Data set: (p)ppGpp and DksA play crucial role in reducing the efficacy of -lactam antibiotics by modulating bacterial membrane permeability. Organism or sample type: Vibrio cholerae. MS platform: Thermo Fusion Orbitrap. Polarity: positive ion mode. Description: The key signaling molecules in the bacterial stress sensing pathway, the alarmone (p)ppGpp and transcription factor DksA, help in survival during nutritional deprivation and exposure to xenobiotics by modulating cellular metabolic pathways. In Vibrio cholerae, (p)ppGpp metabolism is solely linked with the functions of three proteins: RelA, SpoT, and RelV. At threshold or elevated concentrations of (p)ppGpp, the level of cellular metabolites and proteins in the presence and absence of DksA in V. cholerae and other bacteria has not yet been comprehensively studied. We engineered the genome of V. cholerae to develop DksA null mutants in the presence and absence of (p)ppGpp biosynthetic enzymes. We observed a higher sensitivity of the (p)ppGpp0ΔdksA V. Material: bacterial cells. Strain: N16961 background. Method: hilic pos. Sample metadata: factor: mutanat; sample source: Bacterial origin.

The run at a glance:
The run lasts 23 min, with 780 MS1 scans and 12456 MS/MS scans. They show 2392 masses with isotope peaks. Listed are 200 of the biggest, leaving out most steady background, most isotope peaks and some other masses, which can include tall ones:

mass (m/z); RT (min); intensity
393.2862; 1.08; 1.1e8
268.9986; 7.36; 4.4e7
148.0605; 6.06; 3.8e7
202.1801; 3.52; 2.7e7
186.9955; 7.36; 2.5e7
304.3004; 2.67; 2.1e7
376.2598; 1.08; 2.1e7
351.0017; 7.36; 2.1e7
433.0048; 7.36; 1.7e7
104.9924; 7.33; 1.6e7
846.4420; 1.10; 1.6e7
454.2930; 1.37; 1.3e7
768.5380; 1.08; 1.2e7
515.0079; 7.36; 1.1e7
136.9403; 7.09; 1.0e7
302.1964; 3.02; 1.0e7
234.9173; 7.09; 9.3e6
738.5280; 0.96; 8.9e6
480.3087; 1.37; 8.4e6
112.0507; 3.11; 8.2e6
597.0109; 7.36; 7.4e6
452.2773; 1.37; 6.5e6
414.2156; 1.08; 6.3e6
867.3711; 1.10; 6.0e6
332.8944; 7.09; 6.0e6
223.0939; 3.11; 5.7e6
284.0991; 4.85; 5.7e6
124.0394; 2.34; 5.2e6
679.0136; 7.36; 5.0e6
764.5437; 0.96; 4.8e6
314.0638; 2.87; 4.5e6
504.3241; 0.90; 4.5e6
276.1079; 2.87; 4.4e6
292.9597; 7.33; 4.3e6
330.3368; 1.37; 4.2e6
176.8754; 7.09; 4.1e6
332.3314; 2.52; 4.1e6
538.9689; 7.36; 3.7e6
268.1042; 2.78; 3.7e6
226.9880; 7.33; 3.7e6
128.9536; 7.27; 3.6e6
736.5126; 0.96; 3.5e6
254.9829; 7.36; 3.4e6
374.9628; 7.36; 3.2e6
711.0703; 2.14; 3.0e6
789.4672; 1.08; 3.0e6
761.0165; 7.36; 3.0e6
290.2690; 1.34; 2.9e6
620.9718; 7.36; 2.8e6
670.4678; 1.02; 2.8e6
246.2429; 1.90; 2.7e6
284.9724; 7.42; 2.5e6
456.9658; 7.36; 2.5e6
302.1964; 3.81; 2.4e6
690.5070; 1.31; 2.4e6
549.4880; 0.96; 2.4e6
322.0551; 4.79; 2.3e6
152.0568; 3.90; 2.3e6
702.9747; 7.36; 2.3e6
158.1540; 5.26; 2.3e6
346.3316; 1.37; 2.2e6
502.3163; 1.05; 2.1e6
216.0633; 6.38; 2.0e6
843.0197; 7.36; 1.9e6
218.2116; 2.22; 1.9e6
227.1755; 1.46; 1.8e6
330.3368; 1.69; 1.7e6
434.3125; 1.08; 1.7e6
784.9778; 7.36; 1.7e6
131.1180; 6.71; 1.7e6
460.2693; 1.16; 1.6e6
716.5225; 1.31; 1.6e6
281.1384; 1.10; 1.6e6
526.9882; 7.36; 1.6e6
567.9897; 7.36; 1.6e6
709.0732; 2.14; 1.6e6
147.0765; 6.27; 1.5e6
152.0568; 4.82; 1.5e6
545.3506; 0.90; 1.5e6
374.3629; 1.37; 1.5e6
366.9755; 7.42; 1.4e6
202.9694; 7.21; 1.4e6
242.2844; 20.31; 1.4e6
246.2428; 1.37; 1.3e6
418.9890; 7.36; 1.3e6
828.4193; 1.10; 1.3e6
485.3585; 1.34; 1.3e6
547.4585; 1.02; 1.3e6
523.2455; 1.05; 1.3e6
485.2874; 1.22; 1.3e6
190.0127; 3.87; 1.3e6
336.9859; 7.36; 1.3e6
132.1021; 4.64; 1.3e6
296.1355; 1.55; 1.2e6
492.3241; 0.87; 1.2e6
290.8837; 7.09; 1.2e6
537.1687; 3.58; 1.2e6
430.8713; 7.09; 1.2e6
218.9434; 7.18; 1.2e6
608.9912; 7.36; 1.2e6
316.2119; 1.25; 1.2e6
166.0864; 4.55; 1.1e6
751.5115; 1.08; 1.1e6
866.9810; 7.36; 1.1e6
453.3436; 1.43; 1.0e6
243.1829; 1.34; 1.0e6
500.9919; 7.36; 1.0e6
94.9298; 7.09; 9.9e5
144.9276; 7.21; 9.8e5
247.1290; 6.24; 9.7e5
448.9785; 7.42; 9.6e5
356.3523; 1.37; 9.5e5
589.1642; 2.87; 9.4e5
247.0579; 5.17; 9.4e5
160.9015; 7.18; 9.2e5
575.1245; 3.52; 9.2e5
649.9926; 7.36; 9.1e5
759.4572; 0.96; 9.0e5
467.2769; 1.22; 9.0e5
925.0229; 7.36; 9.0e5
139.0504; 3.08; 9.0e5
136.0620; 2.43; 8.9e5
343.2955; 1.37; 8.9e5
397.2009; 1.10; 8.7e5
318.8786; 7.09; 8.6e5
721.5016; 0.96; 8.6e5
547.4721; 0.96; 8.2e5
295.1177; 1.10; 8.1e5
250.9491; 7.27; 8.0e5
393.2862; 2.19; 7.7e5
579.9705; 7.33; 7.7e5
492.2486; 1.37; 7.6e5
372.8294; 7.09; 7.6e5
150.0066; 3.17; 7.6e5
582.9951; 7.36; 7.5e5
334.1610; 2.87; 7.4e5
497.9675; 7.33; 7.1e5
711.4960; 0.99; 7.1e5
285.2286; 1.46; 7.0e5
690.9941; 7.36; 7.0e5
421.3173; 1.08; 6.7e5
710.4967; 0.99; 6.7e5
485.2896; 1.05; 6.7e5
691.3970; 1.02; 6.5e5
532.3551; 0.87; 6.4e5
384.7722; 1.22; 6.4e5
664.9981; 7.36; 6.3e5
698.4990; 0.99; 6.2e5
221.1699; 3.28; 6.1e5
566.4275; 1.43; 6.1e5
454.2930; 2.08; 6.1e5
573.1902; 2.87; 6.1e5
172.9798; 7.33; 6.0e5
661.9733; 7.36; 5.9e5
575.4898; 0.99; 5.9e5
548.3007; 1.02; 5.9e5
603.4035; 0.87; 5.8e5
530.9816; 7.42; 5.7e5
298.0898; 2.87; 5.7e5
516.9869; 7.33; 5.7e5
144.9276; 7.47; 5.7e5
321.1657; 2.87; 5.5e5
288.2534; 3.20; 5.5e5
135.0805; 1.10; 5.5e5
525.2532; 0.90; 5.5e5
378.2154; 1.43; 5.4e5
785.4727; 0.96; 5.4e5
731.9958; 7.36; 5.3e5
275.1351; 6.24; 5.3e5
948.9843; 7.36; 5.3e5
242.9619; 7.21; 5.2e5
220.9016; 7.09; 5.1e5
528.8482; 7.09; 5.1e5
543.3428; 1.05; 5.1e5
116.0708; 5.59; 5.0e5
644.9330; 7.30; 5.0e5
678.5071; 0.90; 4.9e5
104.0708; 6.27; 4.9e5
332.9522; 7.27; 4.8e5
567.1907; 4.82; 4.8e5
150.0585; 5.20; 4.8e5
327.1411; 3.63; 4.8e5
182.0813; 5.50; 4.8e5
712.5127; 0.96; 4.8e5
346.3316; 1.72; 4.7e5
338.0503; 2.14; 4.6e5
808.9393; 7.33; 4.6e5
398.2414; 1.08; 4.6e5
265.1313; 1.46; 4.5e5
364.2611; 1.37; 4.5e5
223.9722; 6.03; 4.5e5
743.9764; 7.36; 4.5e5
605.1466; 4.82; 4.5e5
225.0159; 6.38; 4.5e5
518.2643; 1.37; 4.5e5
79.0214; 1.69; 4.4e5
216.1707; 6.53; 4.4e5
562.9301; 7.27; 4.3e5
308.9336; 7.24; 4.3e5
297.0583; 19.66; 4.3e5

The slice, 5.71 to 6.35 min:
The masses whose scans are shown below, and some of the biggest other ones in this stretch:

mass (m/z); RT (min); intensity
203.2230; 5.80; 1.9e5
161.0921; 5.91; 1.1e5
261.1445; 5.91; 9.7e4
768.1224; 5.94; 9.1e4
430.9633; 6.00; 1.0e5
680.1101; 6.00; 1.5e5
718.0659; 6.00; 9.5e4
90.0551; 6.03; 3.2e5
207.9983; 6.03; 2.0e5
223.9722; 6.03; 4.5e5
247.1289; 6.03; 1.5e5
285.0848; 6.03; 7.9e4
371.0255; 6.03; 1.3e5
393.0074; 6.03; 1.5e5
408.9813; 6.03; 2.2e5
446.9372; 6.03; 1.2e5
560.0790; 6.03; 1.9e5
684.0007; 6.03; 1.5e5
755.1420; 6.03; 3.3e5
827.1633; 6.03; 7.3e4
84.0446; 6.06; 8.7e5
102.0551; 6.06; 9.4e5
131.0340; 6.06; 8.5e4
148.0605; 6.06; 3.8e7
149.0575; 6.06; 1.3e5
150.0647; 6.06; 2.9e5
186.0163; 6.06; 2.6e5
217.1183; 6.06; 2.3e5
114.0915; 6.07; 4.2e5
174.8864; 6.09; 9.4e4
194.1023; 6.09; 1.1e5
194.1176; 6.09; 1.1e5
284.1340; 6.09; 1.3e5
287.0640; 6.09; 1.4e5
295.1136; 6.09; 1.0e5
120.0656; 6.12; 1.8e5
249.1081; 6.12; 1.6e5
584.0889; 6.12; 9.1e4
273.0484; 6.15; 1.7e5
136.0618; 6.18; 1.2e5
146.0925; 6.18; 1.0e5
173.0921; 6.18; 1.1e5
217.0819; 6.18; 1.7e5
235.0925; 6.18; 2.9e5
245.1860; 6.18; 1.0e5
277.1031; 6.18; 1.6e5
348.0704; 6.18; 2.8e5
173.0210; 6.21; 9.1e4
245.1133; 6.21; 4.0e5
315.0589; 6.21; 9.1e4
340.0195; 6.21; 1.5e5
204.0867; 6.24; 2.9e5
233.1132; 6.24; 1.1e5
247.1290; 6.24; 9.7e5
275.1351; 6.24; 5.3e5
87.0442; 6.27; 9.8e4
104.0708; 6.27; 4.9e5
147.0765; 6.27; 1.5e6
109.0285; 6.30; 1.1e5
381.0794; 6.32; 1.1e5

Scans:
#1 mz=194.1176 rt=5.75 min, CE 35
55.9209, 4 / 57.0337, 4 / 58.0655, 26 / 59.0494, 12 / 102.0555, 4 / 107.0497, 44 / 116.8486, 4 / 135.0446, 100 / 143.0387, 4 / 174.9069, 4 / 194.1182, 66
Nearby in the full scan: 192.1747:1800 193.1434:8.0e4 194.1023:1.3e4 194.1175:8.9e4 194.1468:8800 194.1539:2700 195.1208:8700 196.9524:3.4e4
Ion C11H16NO2+, likely [M]+ of C11H16NO2; structure open. Estimated probability 0.85.
Peak formulas, by exact mass: 57.0337 = C3H5O+; 58.0655 = C3H8N+; 59.0494 = C3H7O+; 102.0555 = C4H8NO2+ loss of C7H8; 107.0497 = C7H7O+ loss of C4H9NO; 135.0446 = C8H7O2+ loss of C3H9N; 194.1182 = precursor
Ranked candidates for C11H16NO2 [M]+: (4-carboxyphenyl)methyl-trimethylazanium, C[N+](C)(C)Cc1ccc(C(=O)O)cc1, p=56%; (3-carboxyphenyl)methyl-trimethylazanium, C[N+](C)(C)Cc1cccc(C(=O)O)c1, p=6%; not listed, p=38%

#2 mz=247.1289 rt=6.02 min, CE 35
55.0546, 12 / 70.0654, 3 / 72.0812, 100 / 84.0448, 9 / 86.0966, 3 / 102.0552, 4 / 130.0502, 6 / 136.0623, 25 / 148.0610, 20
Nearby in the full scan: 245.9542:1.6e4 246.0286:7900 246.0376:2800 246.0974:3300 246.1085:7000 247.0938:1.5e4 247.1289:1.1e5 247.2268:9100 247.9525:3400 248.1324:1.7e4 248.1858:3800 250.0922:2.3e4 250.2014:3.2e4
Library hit: Val-Glu; C10H18N2O5; [M+H]+; CC(C)C(N)C(=O)NC(CCC(=O)O)C(=O)O. (Organic acids and derivatives / Carboxylic acids and derivatives).
Peak formulas, by exact mass: 55.0546 = C4H7+; 72.0812 = C4H10N+ valine immonium; 84.0448 = C4H6NO+; 102.0552 = C4H8NO2+; 130.0502 = C5H8NO3+; 148.0610 = C5H10NO4+ loss of C5H9NO

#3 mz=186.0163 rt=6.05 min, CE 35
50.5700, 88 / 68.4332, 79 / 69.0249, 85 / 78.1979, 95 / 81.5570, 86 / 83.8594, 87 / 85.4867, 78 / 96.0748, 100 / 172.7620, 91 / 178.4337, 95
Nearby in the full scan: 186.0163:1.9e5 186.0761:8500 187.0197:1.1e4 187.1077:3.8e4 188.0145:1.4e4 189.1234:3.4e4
Composition C5H9KNO4+; not identified further. Another ion of the same compound would help confirm this. Much of the strong signal is not assigned to this ion.

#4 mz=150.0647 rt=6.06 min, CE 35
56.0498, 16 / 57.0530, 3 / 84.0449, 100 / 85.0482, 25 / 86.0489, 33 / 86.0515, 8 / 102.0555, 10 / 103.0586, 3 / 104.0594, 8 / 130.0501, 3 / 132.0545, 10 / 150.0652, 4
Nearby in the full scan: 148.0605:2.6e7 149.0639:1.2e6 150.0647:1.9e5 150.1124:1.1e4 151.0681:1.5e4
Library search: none. No formula scored well. Precursor loses H2O to 132.0545, CH2O2 + H2O to 86.0489.

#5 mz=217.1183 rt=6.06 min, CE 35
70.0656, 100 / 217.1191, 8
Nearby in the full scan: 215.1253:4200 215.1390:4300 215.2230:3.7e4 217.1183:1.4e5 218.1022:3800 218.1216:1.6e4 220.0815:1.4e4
Ion C9H17N2O4+, likely [M+H]+ of C9H16N2O4; structure open. Estimated probability 0.93. Likely class: Carboxylic acids and derivatives. A better scan would help confirm this.
Peak formulas, by exact mass: 70.0656 = C4H8N+; 217.1191 = precursor
Ranked candidates for C9H16N2O4 [M+H]+: prolylthreonine, CC(O)C(NC(=O)C1CCCN1)C(=O)O, p=42%; H-thr-pro-oh, CC(O)C(N)C(=O)N1CCCC1C(=O)O, p=4%; not listed, p=54%

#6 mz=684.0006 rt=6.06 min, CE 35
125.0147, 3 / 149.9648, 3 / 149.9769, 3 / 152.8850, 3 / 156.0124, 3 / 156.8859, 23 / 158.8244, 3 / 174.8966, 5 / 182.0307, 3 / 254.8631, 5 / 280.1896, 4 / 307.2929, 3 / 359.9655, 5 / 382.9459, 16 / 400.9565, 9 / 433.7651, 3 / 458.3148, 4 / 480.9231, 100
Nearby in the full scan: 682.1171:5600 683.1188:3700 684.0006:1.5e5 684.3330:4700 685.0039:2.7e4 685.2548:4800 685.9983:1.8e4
Likely inorganic or metal-containing ion. Estimated probability 0.80.

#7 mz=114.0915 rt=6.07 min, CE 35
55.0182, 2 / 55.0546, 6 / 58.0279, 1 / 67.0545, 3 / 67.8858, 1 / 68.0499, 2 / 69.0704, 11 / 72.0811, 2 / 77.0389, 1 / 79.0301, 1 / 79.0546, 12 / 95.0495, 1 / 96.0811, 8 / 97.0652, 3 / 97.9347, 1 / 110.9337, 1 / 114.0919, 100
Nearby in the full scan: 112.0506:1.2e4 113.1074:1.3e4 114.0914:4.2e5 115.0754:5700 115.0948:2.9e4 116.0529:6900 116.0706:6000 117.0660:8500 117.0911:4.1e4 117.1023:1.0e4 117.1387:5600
Composition C6H12NO+; not identified further. Estimated probability 1.00.
Peak formulas, by exact mass: 55.0182 = C3H3O+ loss of C3H9N; 55.0546 = C4H7+ loss of C2H5NO; 67.0545 = C5H7+ loss of CH5NO; 68.0499 = C4H6N+ loss of C2H6O; 69.0704 = C5H9+ loss of CH3NO; 72.0811 = C4H10N+ loss of C2H2O; 79.0546 = C6H7+ loss of H2O + NH3; 96.0811 = C6H10N+ loss of H2O; 97.0652 = C6H9O+ loss of NH3; 114.0919 = precursor

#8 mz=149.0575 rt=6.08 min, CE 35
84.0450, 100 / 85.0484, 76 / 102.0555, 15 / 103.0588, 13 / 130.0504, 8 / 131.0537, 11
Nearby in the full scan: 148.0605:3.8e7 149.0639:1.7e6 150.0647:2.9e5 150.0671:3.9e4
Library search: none. No formula scored well. The spectrum may be mixed.

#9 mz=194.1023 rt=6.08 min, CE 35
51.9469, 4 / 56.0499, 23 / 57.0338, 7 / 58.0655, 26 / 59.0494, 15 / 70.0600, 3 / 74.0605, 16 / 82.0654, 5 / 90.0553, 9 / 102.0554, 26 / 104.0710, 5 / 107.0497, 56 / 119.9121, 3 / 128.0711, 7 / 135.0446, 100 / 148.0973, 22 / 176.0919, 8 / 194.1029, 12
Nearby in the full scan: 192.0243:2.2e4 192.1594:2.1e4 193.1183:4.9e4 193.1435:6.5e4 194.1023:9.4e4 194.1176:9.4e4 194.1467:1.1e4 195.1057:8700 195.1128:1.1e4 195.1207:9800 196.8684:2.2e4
Composition C7H16NO5+; not identified further. The spectrum may be mixed.

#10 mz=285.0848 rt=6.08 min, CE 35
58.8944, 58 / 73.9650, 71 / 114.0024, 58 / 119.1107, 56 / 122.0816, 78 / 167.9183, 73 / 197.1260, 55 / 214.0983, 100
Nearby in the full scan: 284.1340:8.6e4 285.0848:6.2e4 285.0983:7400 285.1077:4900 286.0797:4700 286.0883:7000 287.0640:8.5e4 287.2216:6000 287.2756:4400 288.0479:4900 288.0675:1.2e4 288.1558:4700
Appears at about the same time as scan 2, and the two masses fit one molecule, C10H18N2O5, as [M+H]+ there and [M+K]+ here. That would make the ion C10H18KN2O5+.

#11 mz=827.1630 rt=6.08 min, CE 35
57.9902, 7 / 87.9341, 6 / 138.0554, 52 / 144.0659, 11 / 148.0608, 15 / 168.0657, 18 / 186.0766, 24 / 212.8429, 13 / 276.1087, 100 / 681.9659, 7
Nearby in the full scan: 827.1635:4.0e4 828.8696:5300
Ion formula probably C23H42N8O17P3S+. Another ion of the same compound would help confirm this. Estimated probability 0.57.
Peak formulas, by exact mass: 144.0659 = C6H10NO3+; 148.0608 = C5H10NO4+

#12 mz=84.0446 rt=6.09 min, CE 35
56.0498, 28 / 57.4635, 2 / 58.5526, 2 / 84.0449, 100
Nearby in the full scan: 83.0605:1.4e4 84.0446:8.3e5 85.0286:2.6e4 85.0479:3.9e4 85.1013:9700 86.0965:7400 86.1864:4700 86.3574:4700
Composition C4H6NO+; not identified further. Possibly formed in the source. Estimated probability 0.97.
Peak formulas, by exact mass: 56.0498 = C3H6N+ loss of CO; 84.0449 = precursor

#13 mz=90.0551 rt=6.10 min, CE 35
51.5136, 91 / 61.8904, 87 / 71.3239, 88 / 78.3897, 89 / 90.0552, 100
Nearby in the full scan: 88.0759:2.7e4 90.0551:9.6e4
Composition C3H8NO2+; not identified further. A better scan would help confirm this. Much of the strong signal is not assigned to this ion.

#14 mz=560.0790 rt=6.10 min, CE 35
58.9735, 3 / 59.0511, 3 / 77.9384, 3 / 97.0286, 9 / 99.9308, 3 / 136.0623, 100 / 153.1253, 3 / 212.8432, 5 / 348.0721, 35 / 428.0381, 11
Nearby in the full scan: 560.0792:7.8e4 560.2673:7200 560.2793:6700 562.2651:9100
[M+H]+ of C15H23N5O14P2: Adenosine 5'-diphosphoribose, Nc1ncnc2c1ncn2C1OC(COP(=O)(O)OP(=O)(O)OCC(O)C(O)C(O)C=O)C(O)C1O, or an isomer much like it. Estimated probability 0.99. Likely class: Purine nucleotides.
Peak formulas, by exact mass: 97.0286 = C5H5O2+; 136.0623 = C5H6N5+; 428.0381 = C10H16N5O10P2+
Ranked candidates for C15H23N5O14P2 [M+H]+: Adenosine 5'-diphosphoribose, Nc1ncnc2c1ncn2C1OC(COP(=O)(O)OP(=O)(O)OCC2OC(O)C(O)C2O)C(O)C1O, p=13%; not listed, p=87%

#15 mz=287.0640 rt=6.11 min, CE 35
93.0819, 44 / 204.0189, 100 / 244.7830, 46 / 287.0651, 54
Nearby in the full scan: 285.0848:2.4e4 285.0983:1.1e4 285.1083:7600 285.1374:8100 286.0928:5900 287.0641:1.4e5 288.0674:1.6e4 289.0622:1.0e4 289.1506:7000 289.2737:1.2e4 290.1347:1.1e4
Composition C9H16KN2O6+; not identified further. Another ion of the same compound would help confirm this.

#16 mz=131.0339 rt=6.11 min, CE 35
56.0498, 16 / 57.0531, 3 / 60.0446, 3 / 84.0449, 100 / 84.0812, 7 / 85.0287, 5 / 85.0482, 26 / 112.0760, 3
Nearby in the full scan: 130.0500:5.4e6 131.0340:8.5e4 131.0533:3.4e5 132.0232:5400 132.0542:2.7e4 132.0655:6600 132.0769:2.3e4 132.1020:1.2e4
Ion C5H7O4+, likely [M+H]+ of C5H6O4; structure open. Much of the strong signal is not assigned to this ion. The spectrum may be mixed.

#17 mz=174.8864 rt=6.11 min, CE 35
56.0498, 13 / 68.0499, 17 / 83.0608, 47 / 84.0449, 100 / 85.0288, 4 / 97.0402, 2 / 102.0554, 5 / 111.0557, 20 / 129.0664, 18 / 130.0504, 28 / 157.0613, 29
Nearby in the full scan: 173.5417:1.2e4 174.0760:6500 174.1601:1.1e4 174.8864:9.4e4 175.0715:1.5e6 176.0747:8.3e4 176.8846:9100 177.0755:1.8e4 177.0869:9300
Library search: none. No formula scored well. The spectrum may be mixed.

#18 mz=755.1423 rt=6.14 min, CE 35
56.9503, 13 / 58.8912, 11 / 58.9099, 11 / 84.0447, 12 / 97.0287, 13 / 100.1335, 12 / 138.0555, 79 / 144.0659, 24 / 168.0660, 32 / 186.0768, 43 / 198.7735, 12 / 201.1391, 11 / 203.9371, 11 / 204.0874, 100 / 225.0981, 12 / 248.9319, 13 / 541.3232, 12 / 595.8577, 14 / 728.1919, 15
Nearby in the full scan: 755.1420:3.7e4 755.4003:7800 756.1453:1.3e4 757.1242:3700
C22H37N4O21P2+ fits the precursor's mass; [M+H]+ of C22H36N4O21P2. Structure not assigned.
Peak formulas, by exact mass: 84.0447 = C4H6NO+; 97.0287 = C5H5O2+; 138.0555 = C7H8NO2+; 144.0659 = C6H10NO3+; 168.0660 = C8H10NO3+; 186.0768 = C8H12NO4+; 201.1391 = C13H17N2+; 203.9371 = C3N3O4P2+; 204.0874 = C8H14NO5+; 225.0981 = C8H17O7+

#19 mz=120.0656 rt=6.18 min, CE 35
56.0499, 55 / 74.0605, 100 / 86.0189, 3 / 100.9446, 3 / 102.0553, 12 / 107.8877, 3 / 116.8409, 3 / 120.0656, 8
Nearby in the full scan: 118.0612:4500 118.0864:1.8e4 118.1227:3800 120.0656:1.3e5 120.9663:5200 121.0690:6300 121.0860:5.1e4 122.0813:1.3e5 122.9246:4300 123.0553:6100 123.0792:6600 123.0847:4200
Composition C4H10NO3+; not identified further. Estimated probability 1.00. Likely class: Carboxylic acids and derivatives.
Peak formulas, by exact mass: 56.0499 = C3H6N+ loss of CH2O2 + H2O; 74.0605 = C3H8NO+ loss of CH2O2; 102.0553 = C4H8NO2+ loss of H2O; 120.0656 = precursor

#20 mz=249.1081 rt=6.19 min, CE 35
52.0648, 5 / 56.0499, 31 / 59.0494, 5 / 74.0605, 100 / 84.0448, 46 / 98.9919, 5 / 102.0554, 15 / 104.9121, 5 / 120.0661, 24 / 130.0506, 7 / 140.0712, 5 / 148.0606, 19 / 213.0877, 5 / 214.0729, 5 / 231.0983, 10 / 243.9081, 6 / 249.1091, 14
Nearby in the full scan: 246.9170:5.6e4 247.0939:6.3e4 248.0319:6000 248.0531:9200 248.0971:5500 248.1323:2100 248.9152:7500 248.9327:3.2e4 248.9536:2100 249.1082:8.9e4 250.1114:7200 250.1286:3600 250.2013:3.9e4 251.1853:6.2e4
Likely Thr-Glu, CC(O)C(N)C(=O)NC(CCC(=O)O)C(=O)O or a close isomer (C9H16N2O6, [M+H]+). Estimated probability 0.70. Likely class: Carboxylic acids and derivatives.
Peak formulas, by exact mass: 56.0499 = C3H6N+; 59.0494 = C3H7O+; 74.0605 = C3H8NO+; 84.0448 = C4H6NO+; 102.0554 = C4H8NO2+; 120.0661 = C4H10NO3+; 130.0506 = C5H8NO3+; 140.0712 = C7H10NO2+; 148.0606 = C5H10NO4+; 213.0877 = C9H13N2O4+ loss of 2 H2O; 214.0729 = C9H12NO5+ loss of H2O + NH3; 231.0983 = C9H15N2O5+ loss of H2O; 249.1091 = precursor

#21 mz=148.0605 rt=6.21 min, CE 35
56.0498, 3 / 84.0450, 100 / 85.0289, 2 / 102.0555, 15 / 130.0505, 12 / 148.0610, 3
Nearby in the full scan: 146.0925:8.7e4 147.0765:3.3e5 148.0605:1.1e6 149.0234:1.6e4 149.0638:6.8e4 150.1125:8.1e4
Appears at about the same time as scan 3, and the two masses fit one molecule, C5H9NO4, as [M+K]+ there and [M+H]+ here. Level 2: glutamic acid | C5H9NO4 | [M+H]+ | C(CC(=O)O)C(N)C(=O)O. Belongs to Organic acids and derivatives > Carboxylic acids and derivatives.
Peak formulas, by exact mass: 56.0498 = C3H6N+ loss of C2H4O4; 84.0450 = C4H6NO+ loss of CH2O2 + H2O; 85.0289 = C4H5O2+ loss of CH5NO2; 102.0555 = C4H8NO2+ loss of CH2O2; 130.0505 = C5H8NO3+ loss of H2O; 148.0610 = precursor

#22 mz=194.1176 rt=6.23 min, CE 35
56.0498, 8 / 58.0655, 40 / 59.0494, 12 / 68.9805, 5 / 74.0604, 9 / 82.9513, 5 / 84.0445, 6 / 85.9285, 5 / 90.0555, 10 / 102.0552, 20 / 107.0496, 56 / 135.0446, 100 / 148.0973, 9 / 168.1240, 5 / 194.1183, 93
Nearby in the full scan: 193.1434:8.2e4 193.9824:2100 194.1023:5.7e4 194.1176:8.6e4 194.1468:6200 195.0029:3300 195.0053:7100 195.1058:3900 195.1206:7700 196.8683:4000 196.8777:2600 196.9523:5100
Composition C11H16NO2+; not identified further. Estimated probability 1.00.
Peak formulas, by exact mass: 56.0498 = C3H6N+; 58.0655 = C3H8N+; 59.0494 = C3H7O+; 74.0604 = C3H8NO+; 84.0445 = C4H6NO+; 90.0555 = C3H8NO2+; 102.0552 = C4H8NO2+ loss of C7H8; 107.0496 = C7H7O+ loss of C4H9NO; 135.0446 = C8H7O2+ loss of C3H9N; 194.1183 = precursor

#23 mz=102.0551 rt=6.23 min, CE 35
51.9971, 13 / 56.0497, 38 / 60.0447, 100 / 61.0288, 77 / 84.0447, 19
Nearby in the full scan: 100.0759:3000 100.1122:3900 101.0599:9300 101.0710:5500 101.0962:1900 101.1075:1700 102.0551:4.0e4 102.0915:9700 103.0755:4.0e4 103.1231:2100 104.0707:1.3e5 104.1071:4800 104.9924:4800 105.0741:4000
Appears at about the same time as scan 21, which has this ion among its fragments, so it may be a piece broken off in the ion source. From this scan alone: Composition C4H8NO2+; not identified further. Possibly formed in the source. Estimated probability 1.00.
Peak formulas, by exact mass: 56.0497 = C3H6N+ loss of CH2O2; 60.0447 = C2H6NO+ loss of C2H2O; 61.0288 = C2H5O2+ loss of C2H3N; 84.0447 = C4H6NO+ loss of H2O

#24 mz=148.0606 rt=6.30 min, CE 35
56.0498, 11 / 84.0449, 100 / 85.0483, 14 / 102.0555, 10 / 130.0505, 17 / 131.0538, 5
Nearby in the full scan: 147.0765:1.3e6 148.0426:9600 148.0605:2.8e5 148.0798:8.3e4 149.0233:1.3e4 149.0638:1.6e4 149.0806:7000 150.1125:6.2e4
This mass peaks at the same time as that of scan 3, and the two masses fit one molecule, C5H9NO4, as [M+K]+ there and [M+H]+ here. Neutral formula C5H9NO4 ([M+H]+); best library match glutamic acid, SMILES NC(CCC(=O)O)C(=O)O. (Carboxylic acids and derivatives).
Peak formulas, by exact mass: 56.0498 = C3H6N+ loss of C2H4O4; 84.0449 = C4H6NO+ loss of CH2O2 + H2O; 102.0555 = C4H8NO2+ loss of CH2O2; 130.0505 = C5H8NO3+ loss of H2O

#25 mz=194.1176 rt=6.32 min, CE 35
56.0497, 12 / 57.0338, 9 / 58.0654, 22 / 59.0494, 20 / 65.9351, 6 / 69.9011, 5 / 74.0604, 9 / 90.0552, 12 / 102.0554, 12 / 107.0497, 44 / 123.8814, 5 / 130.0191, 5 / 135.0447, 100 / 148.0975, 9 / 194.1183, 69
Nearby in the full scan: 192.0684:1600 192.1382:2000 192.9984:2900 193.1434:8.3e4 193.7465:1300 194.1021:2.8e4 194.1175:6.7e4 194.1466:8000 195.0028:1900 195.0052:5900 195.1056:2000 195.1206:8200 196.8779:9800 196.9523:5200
Composition C11H16NO2+; not identified further. Estimated probability 1.00.
Peak formulas, by exact mass: 56.0497 = C3H6N+; 57.0338 = C3H5O+; 58.0654 = C3H8N+; 59.0494 = C3H7O+; 74.0604 = C3H8NO+; 90.0552 = C3H8NO2+; 102.0554 = C4H8NO2+ loss of C7H8; 107.0497 = C7H7O+ loss of C4H9NO; 135.0447 = C8H7O2+ loss of C3H9N; 194.1183 = precursor
Ranked candidates for C11H16NO2 [M]+: (4-carboxyphenyl)methyl-trimethylazanium, C[N+](C)(C)Cc1ccc(C(=O)O)cc1, p=33%; not listed, p=67%

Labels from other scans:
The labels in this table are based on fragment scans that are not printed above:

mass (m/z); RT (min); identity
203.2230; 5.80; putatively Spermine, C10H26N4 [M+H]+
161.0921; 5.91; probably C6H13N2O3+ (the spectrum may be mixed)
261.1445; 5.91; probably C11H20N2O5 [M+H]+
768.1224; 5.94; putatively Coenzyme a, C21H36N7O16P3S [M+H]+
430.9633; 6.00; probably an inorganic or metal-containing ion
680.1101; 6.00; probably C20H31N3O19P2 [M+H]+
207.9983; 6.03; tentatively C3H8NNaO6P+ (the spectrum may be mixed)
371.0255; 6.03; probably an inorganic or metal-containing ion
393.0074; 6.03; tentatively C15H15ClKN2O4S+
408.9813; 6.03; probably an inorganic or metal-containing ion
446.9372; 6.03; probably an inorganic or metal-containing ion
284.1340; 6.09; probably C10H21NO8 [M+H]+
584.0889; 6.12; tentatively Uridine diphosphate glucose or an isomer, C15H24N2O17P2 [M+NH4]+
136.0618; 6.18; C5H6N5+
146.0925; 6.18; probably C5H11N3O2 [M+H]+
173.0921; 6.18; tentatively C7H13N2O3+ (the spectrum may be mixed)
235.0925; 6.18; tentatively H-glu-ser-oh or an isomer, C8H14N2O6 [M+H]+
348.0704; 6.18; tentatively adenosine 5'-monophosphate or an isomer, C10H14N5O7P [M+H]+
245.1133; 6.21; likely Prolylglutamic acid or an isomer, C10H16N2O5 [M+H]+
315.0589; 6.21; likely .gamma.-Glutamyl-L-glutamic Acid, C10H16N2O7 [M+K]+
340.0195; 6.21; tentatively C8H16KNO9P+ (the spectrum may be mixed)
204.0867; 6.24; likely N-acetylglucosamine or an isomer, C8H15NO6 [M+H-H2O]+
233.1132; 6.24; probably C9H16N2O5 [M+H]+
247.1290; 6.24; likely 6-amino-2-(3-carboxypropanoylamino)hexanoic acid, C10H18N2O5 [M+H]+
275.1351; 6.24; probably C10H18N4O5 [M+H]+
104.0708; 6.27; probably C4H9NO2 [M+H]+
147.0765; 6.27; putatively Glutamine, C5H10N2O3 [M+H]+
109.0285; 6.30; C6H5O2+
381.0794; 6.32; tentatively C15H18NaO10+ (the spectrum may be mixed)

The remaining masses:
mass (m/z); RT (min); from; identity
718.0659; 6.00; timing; probably [M+K]+ of the molecule that gives 680.1101 (C20H31N3O19P2)
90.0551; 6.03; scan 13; probably C3H8NO2+ (the spectrum may be mixed)
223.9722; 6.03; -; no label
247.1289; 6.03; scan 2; putatively Val-Glu, C10H18N2O5 [M+H]+
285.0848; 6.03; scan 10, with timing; probably [M+K]+ of the molecule that gives 247.1289 (putatively Val-Glu)
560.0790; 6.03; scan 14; Adenosine 5'-diphosphoribose or an isomer, C15H23N5O14P2 [M+H]+
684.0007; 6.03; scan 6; probably an inorganic or metal-containing ion
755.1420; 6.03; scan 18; probably C22H36N4O21P2 [M+H]+
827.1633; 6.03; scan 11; tentatively C23H42N8O17P3S+
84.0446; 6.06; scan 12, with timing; C4H6NO+, probably an in-source fragment of the molecule that gives 148.0605 (putatively glutamic acid)
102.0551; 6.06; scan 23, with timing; C4H8NO2+, probably an in-source fragment of the molecule that gives 148.0605 (putatively glutamic acid)
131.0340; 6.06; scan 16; probably C5H6O4 [M+H]+ (the spectrum may be mixed)
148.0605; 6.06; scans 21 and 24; putatively glutamic acid, C5H9NO4 [M+H]+
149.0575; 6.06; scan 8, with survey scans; probably an isotope peak of 148.0605
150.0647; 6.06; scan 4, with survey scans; probably an isotope peak of 148.0605
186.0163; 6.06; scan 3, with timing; probably [M+K]+ of the molecule that gives 148.0605 (putatively glutamic acid)
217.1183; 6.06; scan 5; probably C9H16N2O4 [M+H]+
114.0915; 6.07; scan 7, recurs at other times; C6H12NO+ (perhaps background, or a peak's tail)
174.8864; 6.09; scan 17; no label
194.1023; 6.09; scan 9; probably C7H16NO5+ (the spectrum may be mixed)
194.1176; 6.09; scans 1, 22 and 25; probably C11H16NO2 [M]+
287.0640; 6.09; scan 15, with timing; probably [M+K]+ of the molecule that gives 249.1081 (likely Thr-Glu or an isomer)
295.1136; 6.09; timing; probably [2M+H]+ of the molecule that gives 148.0605 (putatively glutamic acid)
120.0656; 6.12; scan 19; C4H10NO3+
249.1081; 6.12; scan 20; likely Thr-Glu or an isomer, C9H16N2O6 [M+H]+
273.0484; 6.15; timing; probably [M+K]+ of the molecule that gives 235.0925 (tentatively H-glu-ser-oh or an isomer)
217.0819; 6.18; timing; probably [M+H-H2O]+ of the molecule that gives 235.0925 (tentatively H-glu-ser-oh or an isomer)
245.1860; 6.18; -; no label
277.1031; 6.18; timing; probably [M+H]+ of the molecule that gives 315.0589 (likely .gamma.-Glutamyl-L-glutamic Acid)
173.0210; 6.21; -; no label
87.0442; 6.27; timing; probably [M+H-NH3]+ of the molecule that gives 104.0708 (C4H9NO2)

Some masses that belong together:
- At 6.00 min, 2 masses probably come from one molecule, C20H31N3O19P2: 680.1101 [M+H]+ and 718.0659 [M+K]+.
- At 6.03 min, 2 masses probably come from one molecule, putatively Val-Glu (C10H18N2O5): 247.1289 [M+H]+ and 285.0848 [M+K]+.
- At 6.06 min, 5 masses probably come from one molecule, putatively glutamic acid (C5H9NO4): 148.0605 [M+H]+, 186.0163 [M+K]+, 295.1136 [2M+H]+, 84.0446 fragment and 102.0551 fragment.
- At 6.12 min, 2 masses probably come from one molecule, likely Thr-Glu or an isomer (C9H16N2O6): 249.1081 [M+H]+ and 287.0640 [M+K]+.
- At 6.18 min, 3 masses probably come from one molecule, tentatively H-glu-ser-oh or an isomer (C8H14N2O6): 235.0925 [M+H]+, 273.0484 [M+K]+ and 217.0819 [M+H-H2O]+.
- At 6.21 min, 2 masses probably come from one molecule, likely .gamma.-Glutamyl-L-glutamic Acid (C10H16N2O7): 315.0589 [M+K]+ and 277.1031 [M+H]+.
- At 6.27 min, 2 masses probably come from one molecule, C4H9NO2: 104.0708 [M+H]+ and 87.0442 [M+H-NH3]+.